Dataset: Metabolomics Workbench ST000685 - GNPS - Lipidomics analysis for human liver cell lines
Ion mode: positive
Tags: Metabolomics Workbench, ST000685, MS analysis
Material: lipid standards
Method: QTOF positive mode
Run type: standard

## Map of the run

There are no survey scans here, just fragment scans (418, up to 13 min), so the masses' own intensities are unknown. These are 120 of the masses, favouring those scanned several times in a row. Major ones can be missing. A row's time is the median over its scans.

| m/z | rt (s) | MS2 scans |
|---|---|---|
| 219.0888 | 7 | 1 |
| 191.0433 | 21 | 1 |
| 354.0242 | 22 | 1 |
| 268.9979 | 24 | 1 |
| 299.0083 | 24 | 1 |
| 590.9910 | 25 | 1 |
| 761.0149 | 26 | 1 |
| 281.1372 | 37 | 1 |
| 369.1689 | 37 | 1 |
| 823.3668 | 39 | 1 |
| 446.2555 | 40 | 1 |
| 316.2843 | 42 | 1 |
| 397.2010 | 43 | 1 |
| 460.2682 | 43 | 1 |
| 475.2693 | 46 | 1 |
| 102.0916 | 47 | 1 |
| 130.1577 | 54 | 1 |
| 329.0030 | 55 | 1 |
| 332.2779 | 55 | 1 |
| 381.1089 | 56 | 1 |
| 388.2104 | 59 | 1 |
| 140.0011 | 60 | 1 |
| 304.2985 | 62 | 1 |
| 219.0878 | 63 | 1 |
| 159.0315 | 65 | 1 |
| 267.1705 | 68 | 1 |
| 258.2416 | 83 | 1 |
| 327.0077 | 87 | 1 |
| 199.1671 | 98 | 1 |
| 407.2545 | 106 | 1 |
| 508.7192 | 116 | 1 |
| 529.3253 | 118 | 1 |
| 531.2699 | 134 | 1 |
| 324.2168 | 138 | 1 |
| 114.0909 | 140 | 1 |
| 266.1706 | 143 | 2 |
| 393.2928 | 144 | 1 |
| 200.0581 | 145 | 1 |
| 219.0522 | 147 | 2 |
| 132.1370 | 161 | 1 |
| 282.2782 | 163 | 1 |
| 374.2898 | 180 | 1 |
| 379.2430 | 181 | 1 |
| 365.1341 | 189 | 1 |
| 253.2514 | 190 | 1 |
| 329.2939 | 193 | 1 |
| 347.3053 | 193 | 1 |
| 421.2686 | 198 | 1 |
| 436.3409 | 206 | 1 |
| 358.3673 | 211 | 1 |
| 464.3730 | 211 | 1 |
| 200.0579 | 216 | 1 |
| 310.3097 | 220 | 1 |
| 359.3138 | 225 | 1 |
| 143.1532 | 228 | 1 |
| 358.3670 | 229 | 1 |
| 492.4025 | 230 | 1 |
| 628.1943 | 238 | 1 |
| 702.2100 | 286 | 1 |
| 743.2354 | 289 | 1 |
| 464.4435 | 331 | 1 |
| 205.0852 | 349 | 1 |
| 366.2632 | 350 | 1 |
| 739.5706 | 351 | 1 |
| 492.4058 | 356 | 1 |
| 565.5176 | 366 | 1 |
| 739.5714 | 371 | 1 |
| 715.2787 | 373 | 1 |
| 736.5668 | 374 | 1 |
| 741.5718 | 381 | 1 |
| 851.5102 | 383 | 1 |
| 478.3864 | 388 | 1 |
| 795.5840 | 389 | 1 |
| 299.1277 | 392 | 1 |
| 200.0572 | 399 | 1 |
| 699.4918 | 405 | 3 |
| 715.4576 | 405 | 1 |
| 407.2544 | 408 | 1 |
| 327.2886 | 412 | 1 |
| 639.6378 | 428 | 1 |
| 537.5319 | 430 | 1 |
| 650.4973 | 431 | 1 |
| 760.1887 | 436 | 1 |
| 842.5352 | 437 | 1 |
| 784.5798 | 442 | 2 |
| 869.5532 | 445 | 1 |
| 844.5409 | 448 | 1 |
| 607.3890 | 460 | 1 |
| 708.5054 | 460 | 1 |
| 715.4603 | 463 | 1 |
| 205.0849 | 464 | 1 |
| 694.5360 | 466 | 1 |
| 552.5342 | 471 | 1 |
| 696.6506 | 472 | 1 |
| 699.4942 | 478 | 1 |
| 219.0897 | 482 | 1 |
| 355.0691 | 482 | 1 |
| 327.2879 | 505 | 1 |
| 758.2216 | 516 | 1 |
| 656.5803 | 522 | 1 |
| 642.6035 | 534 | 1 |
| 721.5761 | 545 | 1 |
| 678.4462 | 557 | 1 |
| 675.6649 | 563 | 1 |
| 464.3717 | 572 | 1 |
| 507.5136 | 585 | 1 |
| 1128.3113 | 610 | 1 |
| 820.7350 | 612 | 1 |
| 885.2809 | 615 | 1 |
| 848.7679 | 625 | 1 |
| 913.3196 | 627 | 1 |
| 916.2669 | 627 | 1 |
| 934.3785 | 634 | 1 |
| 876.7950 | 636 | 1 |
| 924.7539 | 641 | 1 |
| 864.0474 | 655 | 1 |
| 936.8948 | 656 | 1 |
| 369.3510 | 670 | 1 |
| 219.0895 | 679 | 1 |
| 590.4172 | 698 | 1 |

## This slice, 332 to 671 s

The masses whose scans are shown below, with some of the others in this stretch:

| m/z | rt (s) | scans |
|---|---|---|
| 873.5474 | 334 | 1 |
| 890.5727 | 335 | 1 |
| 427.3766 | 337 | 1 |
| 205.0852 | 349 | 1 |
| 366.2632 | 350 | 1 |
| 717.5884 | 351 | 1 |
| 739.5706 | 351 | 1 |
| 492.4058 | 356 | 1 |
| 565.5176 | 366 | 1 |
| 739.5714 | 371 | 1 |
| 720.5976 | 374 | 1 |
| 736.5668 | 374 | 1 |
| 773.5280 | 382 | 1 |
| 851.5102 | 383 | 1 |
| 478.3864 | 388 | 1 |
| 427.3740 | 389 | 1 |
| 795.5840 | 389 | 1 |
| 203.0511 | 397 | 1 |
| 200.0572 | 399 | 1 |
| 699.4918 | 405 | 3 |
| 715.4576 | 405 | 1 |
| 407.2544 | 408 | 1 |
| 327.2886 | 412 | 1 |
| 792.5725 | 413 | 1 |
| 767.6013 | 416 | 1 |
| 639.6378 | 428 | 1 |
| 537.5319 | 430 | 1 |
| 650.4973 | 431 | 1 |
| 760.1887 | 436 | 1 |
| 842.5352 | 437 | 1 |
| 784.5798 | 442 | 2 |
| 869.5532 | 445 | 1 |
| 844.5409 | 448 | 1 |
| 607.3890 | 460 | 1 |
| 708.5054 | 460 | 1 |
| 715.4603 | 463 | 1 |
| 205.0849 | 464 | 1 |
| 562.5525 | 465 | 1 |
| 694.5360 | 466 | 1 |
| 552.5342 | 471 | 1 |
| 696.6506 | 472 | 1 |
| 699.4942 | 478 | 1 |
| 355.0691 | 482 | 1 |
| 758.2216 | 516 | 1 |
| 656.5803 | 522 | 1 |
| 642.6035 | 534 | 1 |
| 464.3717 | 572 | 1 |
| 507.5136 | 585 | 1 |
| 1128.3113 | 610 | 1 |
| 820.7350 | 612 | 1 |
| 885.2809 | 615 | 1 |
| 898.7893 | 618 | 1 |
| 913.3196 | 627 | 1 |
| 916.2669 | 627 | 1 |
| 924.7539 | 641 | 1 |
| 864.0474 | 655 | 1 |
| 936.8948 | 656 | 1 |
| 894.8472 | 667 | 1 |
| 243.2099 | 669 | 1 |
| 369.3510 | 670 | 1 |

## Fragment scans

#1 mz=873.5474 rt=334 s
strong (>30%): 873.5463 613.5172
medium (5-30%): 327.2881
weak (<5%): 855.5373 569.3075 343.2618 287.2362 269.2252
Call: Lipid PI 37:4 (C46H81O13P, [M+H]+); chains and positions are not fixed. Confidence 1.00.
Peak formulas, by exact mass:
- 873.5463 C46H82O13P+ (precursor)
- 613.5172 C40H69O4+
- 327.2881 C20H39O3+

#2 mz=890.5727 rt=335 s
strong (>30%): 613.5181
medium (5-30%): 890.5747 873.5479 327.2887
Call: Elutes with scan 1, and the two masses fit one molecule, C46H81O13P, as [M+H]+ there and [M+NH4]+ here. The ion is then C46H85NO13P+.
Peak formulas, by exact mass:
- 890.5747 C46H85NO13P+ (precursor)
- 873.5479 C46H82O13P+
- 613.5181 C40H69O4+
- 327.2887 C20H39O3+

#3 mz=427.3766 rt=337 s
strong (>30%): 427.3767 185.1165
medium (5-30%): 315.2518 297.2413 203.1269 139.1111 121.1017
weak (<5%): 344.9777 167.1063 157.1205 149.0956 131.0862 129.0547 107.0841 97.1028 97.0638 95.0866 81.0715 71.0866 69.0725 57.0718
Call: Level 3: related to the [M+H]+ ion of Bis(2-ethylhexyl) nonanedioate, CCCCC(CC)COC(=O)CCCCCCCC(=O)OCC(CC)CCCC, with +CH2 (+14.0157 Da). That gives C26H50O4 ([M+H]+). The link is tentative.
Peak formulas, by exact mass:
- 427.3767 C26H51O4+ (precursor)
- 185.1165 C10H17O3+
- 167.1063 C10H15O2+
- 149.0956 C10H13O+
- 139.1111 C9H15O+
- 129.0547 C6H9O3+
- 121.1017 C9H13+

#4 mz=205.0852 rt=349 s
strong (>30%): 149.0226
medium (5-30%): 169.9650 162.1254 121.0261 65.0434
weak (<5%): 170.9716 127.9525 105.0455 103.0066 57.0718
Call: [M+H-H2O]+ of C12H14O4; probably Monobutyl phthalate, CCCCOC(=O)c1ccccc1C(=O)O or a near isomer. Confidence 0.80. Likely class: Benzene and substituted derivatives.
Peak formulas, by exact mass:
- 149.0226 C8H5O3+
Candidates for C12H14O4 [M+H-H2O]+, with the chance of each:
- Monobutyl phthalate, CCCCOC(=O)c1ccccc1C(=O)O (38%)
- none of these (62%)

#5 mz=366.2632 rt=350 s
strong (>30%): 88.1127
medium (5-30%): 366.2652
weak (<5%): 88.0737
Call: Tentative composition C21H36NO4+. Confidence 0.83.
Peak formulas, by exact mass:
- 366.2652 C21H36NO4+ (precursor)
- 88.1127 C5H14N+

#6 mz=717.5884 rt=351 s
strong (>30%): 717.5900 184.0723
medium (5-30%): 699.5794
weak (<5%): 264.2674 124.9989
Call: Lipid SM 35:1;O2 (C40H81N2O6P, [M+H]+); chains and positions are not fixed. Confidence 0.98.
Peak formulas, by exact mass:
- 717.5900 C40H82N2O6P+ (precursor)
- 699.5794 C40H80N2O5P+
- 184.0723 C5H15NO4P+

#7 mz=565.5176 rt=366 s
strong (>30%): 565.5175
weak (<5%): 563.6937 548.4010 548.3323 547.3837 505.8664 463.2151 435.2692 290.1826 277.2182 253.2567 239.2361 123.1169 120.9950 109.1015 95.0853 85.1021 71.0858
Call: Tentative composition C36H69O4+.

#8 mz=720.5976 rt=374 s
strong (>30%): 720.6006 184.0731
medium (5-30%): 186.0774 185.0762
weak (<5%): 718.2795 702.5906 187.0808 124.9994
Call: Tentative formulas, best first: C39H83N3O6P+ 0.42.

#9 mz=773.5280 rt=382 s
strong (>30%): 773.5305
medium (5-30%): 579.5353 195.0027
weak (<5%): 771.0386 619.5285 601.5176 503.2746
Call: Ion C40H79NaO10P+, likely [M+Na]+ of C40H79O10P; structure open. Confidence 0.93. Likely class: Glycerophospholipids.
Peak formulas, by exact mass:
- 773.5305 C40H79NaO10P+ (precursor)
- 579.5353 C37H71O4+
- 503.2746 C23H45NaO8P+
- 195.0027 C3H9NaO6P+

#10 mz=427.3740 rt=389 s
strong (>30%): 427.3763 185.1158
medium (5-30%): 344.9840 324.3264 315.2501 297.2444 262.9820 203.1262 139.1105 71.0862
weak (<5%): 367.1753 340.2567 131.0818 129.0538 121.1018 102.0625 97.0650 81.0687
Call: Ion C26H51O4+, likely [M+H]+ of C26H50O4; structure open. Confidence 0.98. Likely class: Fatty Acyls.
Peak formulas, by exact mass:
- 427.3763 C26H51O4+ (precursor)
- 315.2501 C18H35O4+
- 203.1262 C10H19O4+
- 185.1158 C10H17O3+
- 139.1105 C9H15O+
- 71.0862 C5H11+

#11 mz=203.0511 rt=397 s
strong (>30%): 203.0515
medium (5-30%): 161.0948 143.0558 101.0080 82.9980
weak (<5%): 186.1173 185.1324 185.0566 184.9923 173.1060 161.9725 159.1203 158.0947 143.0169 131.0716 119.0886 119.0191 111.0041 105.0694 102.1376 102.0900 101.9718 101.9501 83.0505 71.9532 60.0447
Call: Fragments with one fitting formula: 105.0694 C8H9+.

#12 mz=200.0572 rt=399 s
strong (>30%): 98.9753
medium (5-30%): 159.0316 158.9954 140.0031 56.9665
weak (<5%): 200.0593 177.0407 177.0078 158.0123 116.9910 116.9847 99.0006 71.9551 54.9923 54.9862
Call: Reads as calcium adduct ion (CaC7H14NO3+). Confidence 0.58.

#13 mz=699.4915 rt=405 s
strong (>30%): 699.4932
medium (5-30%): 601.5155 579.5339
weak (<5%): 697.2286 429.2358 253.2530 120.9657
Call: Ion C37H73NaO8P+, likely [M+Na]+ of C37H73O8P; structure open. Confidence 0.80. Likely class: Glycerophospholipids.
Peak formulas, by exact mass:
- 699.4932 C37H73NaO8P+ (precursor)
- 601.5155 C37H70NaO4+
- 579.5339 C35H72NaO4+

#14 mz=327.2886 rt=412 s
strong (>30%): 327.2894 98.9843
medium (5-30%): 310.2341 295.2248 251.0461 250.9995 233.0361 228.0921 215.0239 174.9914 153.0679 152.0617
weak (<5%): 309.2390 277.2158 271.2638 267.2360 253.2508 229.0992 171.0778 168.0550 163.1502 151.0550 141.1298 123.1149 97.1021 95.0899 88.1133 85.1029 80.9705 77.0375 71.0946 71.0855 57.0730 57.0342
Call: Tentative composition C20H39O3+. The call may need more than this one scan.

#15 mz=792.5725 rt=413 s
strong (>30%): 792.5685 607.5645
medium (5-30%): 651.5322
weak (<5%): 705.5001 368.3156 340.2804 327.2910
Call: Fragments are those of a phosphatidylserine. Mass fits PS 36:0, C42H82NO10P, as [M+H]+.
Peak formulas, by exact mass:
- 792.5685 C42H83NO10P+ (precursor)
- 651.5322 C36H76O7P+
- 607.5645 C39H75O4+

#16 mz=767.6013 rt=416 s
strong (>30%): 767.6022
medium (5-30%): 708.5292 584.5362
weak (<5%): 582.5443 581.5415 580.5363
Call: Lipid SM 37:1;O2 (C42H85N2O6P, [M+Na]+); chains and positions are not fixed. Confidence 0.91.
Peak formulas, by exact mass:
- 767.6022 C42H85N2NaO6P+ (precursor)
- 708.5292 C39H76NNaO6P+

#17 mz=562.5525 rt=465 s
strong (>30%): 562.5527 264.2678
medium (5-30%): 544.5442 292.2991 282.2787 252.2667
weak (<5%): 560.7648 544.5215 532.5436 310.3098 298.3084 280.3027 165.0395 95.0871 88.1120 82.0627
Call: ceramide; Cer 18:1;O2/19:0; C37H73NO3; [M+H-H2O]+.
Peak formulas, by exact mass:
- 562.5527 C37H72NO2+ (precursor)
- 544.5442 C37H70NO+
- 298.3084 C19H40NO+
- 292.2991 C20H38N+
- 282.2787 C18H36NO+
- 264.2678 C18H34N+
- 252.2667 C17H34N+

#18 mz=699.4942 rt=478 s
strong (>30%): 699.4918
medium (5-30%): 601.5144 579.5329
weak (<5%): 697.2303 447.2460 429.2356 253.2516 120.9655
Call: Ion C37H73NaO8P+, likely [M+Na]+ of C37H73O8P; structure open. Confidence 0.99. Likely class: Glycerophospholipids.
Peak formulas, by exact mass:
- 699.4918 C37H73NaO8P+ (precursor)
- 601.5144 C37H70NaO4+
- 579.5329 C35H72NaO4+

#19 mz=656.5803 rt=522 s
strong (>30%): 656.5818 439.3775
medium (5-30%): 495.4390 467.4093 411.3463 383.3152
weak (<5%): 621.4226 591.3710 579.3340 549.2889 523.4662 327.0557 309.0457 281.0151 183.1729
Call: triacylglycerol; TG 36:0; C39H74O6; [M+NH4]+.
Peak formulas, by exact mass:
- 656.5818 C39H78NO6+ (precursor)
- 495.4390 C31H59O4+
- 467.4093 C29H55O4+
- 439.3775 C27H51O4+
- 411.3463 C25H47O4+
- 383.3152 C23H43O4+
- 183.1729 C12H23O+

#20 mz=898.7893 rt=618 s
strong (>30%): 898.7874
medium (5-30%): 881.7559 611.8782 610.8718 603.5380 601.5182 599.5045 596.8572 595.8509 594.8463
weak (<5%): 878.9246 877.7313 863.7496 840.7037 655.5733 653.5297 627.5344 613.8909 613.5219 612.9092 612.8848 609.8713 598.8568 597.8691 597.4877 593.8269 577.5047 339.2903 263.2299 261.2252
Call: Composition C57H104NO6+; not identified further. Confidence 0.98. Likely class: Glycerolipids.
Peak formulas, by exact mass:
- 898.7874 C57H104NO6+ (precursor)
- 881.7559 C57H101O6+
- 863.7496 C57H99O5+
- 627.5344 C41H71O4+
- 601.5182 C39H69O4+
- 599.5045 C39H67O4+
- 597.4877 C39H65O4+

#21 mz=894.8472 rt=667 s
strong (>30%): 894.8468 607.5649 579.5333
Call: Ion C56H112NO6+, likely [M+NH4]+ of C56H108O6; structure open. Confidence 0.99. Likely class: Glycerolipids.
Peak formulas, by exact mass:
- 894.8468 C56H112NO6+ (precursor)
- 607.5649 C39H75O4+
- 579.5333 C37H71O4+

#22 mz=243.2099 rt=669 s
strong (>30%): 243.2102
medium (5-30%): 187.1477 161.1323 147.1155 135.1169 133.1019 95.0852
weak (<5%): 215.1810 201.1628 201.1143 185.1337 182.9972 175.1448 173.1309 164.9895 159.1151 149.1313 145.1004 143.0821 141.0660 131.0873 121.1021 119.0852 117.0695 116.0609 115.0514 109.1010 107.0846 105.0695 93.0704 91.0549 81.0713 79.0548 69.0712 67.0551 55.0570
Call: Composition C18H27+; not identified further. Confidence 1.00.
Peak formulas, by exact mass:
- 243.2102 C18H27+ (precursor)
- 201.1628 C15H21+
- 187.1477 C14H19+
- 173.1309 C13H17+
- 161.1323 C12H17+
- 149.1313 C11H17+
- 147.1155 C11H15+
- 145.1004 C11H13+
- 135.1169 C10H15+
- 119.0852 C9H11+
- 117.0695 C9H9+
- 109.1010 C8H13+
- 107.0846 C8H11+
- 105.0695 C8H9+
- 95.0852 C7H11+
- 93.0704 C7H9+
- 91.0549 C7H7+
- 79.0548 C6H7+

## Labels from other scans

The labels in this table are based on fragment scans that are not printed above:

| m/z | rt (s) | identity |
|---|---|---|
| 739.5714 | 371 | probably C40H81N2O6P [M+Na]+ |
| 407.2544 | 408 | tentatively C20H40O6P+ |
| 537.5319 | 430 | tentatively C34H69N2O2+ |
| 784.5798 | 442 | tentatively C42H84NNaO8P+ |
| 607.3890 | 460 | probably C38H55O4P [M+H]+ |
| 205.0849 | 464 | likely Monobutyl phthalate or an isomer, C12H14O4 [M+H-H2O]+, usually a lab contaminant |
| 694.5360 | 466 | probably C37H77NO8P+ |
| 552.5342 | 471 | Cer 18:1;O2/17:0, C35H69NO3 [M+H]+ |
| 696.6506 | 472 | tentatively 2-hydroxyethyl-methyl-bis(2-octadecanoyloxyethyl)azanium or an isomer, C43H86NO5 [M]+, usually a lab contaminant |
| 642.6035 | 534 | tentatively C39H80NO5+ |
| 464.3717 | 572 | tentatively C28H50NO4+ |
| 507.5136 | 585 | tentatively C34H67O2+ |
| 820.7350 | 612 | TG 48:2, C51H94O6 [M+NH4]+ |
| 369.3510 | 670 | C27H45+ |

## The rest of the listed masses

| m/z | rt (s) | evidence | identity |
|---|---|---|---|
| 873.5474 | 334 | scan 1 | PI 37:4, C46H81O13P [M+H]+ |
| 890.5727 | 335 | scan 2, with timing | probably [M+NH4]+ of the molecule that gives 873.5474 (PI 37:4) |
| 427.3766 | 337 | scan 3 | probably C26H50O4 [M+H]+ |
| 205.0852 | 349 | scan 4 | likely Monobutyl phthalate or an isomer, C12H14O4 [M+H-H2O]+, usually a lab contaminant |
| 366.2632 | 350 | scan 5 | tentatively C21H36NO4+ |
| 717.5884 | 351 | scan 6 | SM 35:1;O2, C40H81N2O6P [M+H]+ |
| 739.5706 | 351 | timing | probably [M+Na]+ of the molecule that gives 717.5884 (SM 35:1;O2) |
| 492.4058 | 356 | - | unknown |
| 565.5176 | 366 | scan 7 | tentatively C36H69O4+ |
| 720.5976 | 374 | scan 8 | unknown |
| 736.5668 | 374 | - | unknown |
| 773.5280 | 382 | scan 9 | probably C40H79O10P [M+Na]+ |
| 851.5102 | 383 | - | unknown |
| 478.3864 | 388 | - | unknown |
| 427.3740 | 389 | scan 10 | probably C26H50O4 [M+H]+ |
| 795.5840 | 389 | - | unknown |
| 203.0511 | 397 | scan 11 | unknown |
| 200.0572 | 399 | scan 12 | probably a calcium adduct ion |
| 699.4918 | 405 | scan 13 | probably C37H73O8P [M+Na]+ |
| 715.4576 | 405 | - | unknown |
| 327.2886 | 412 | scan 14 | tentatively C20H39O3+ |
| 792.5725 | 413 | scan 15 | PS 36:0, C42H82NO10P [M+H]+ |
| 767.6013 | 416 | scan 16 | SM 37:1;O2, C42H85N2O6P [M+Na]+ |
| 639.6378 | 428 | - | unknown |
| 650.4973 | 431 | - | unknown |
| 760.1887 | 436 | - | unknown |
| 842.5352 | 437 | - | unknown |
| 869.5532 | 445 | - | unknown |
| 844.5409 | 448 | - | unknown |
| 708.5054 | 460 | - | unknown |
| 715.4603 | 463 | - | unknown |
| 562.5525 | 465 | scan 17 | Cer 18:1;O2/19:0, C37H73NO3 [M+H-H2O]+ |
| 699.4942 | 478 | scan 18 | probably C37H73O8P [M+Na]+ |
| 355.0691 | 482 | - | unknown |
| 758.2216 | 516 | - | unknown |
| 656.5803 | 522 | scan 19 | TG 36:0, C39H74O6 [M+NH4]+ |
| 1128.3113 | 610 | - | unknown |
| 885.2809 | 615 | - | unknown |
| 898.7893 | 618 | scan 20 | C57H104NO6+ |
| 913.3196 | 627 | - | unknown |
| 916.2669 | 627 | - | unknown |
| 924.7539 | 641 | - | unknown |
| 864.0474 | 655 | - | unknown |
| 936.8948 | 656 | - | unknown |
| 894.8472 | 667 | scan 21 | probably C56H108O6 [M+NH4]+ |
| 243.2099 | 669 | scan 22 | C18H27+ |

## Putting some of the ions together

- At 334 s, 2 masses probably come from one molecule, PI 37:4 (C46H81O13P): 873.5474 [M+H]+ and 890.5727 [M+NH4]+.
- At 351 s, 2 masses probably come from one molecule, SM 35:1;O2 (C40H81N2O6P): 717.5884 [M+H]+ and 739.5706 [M+Na]+.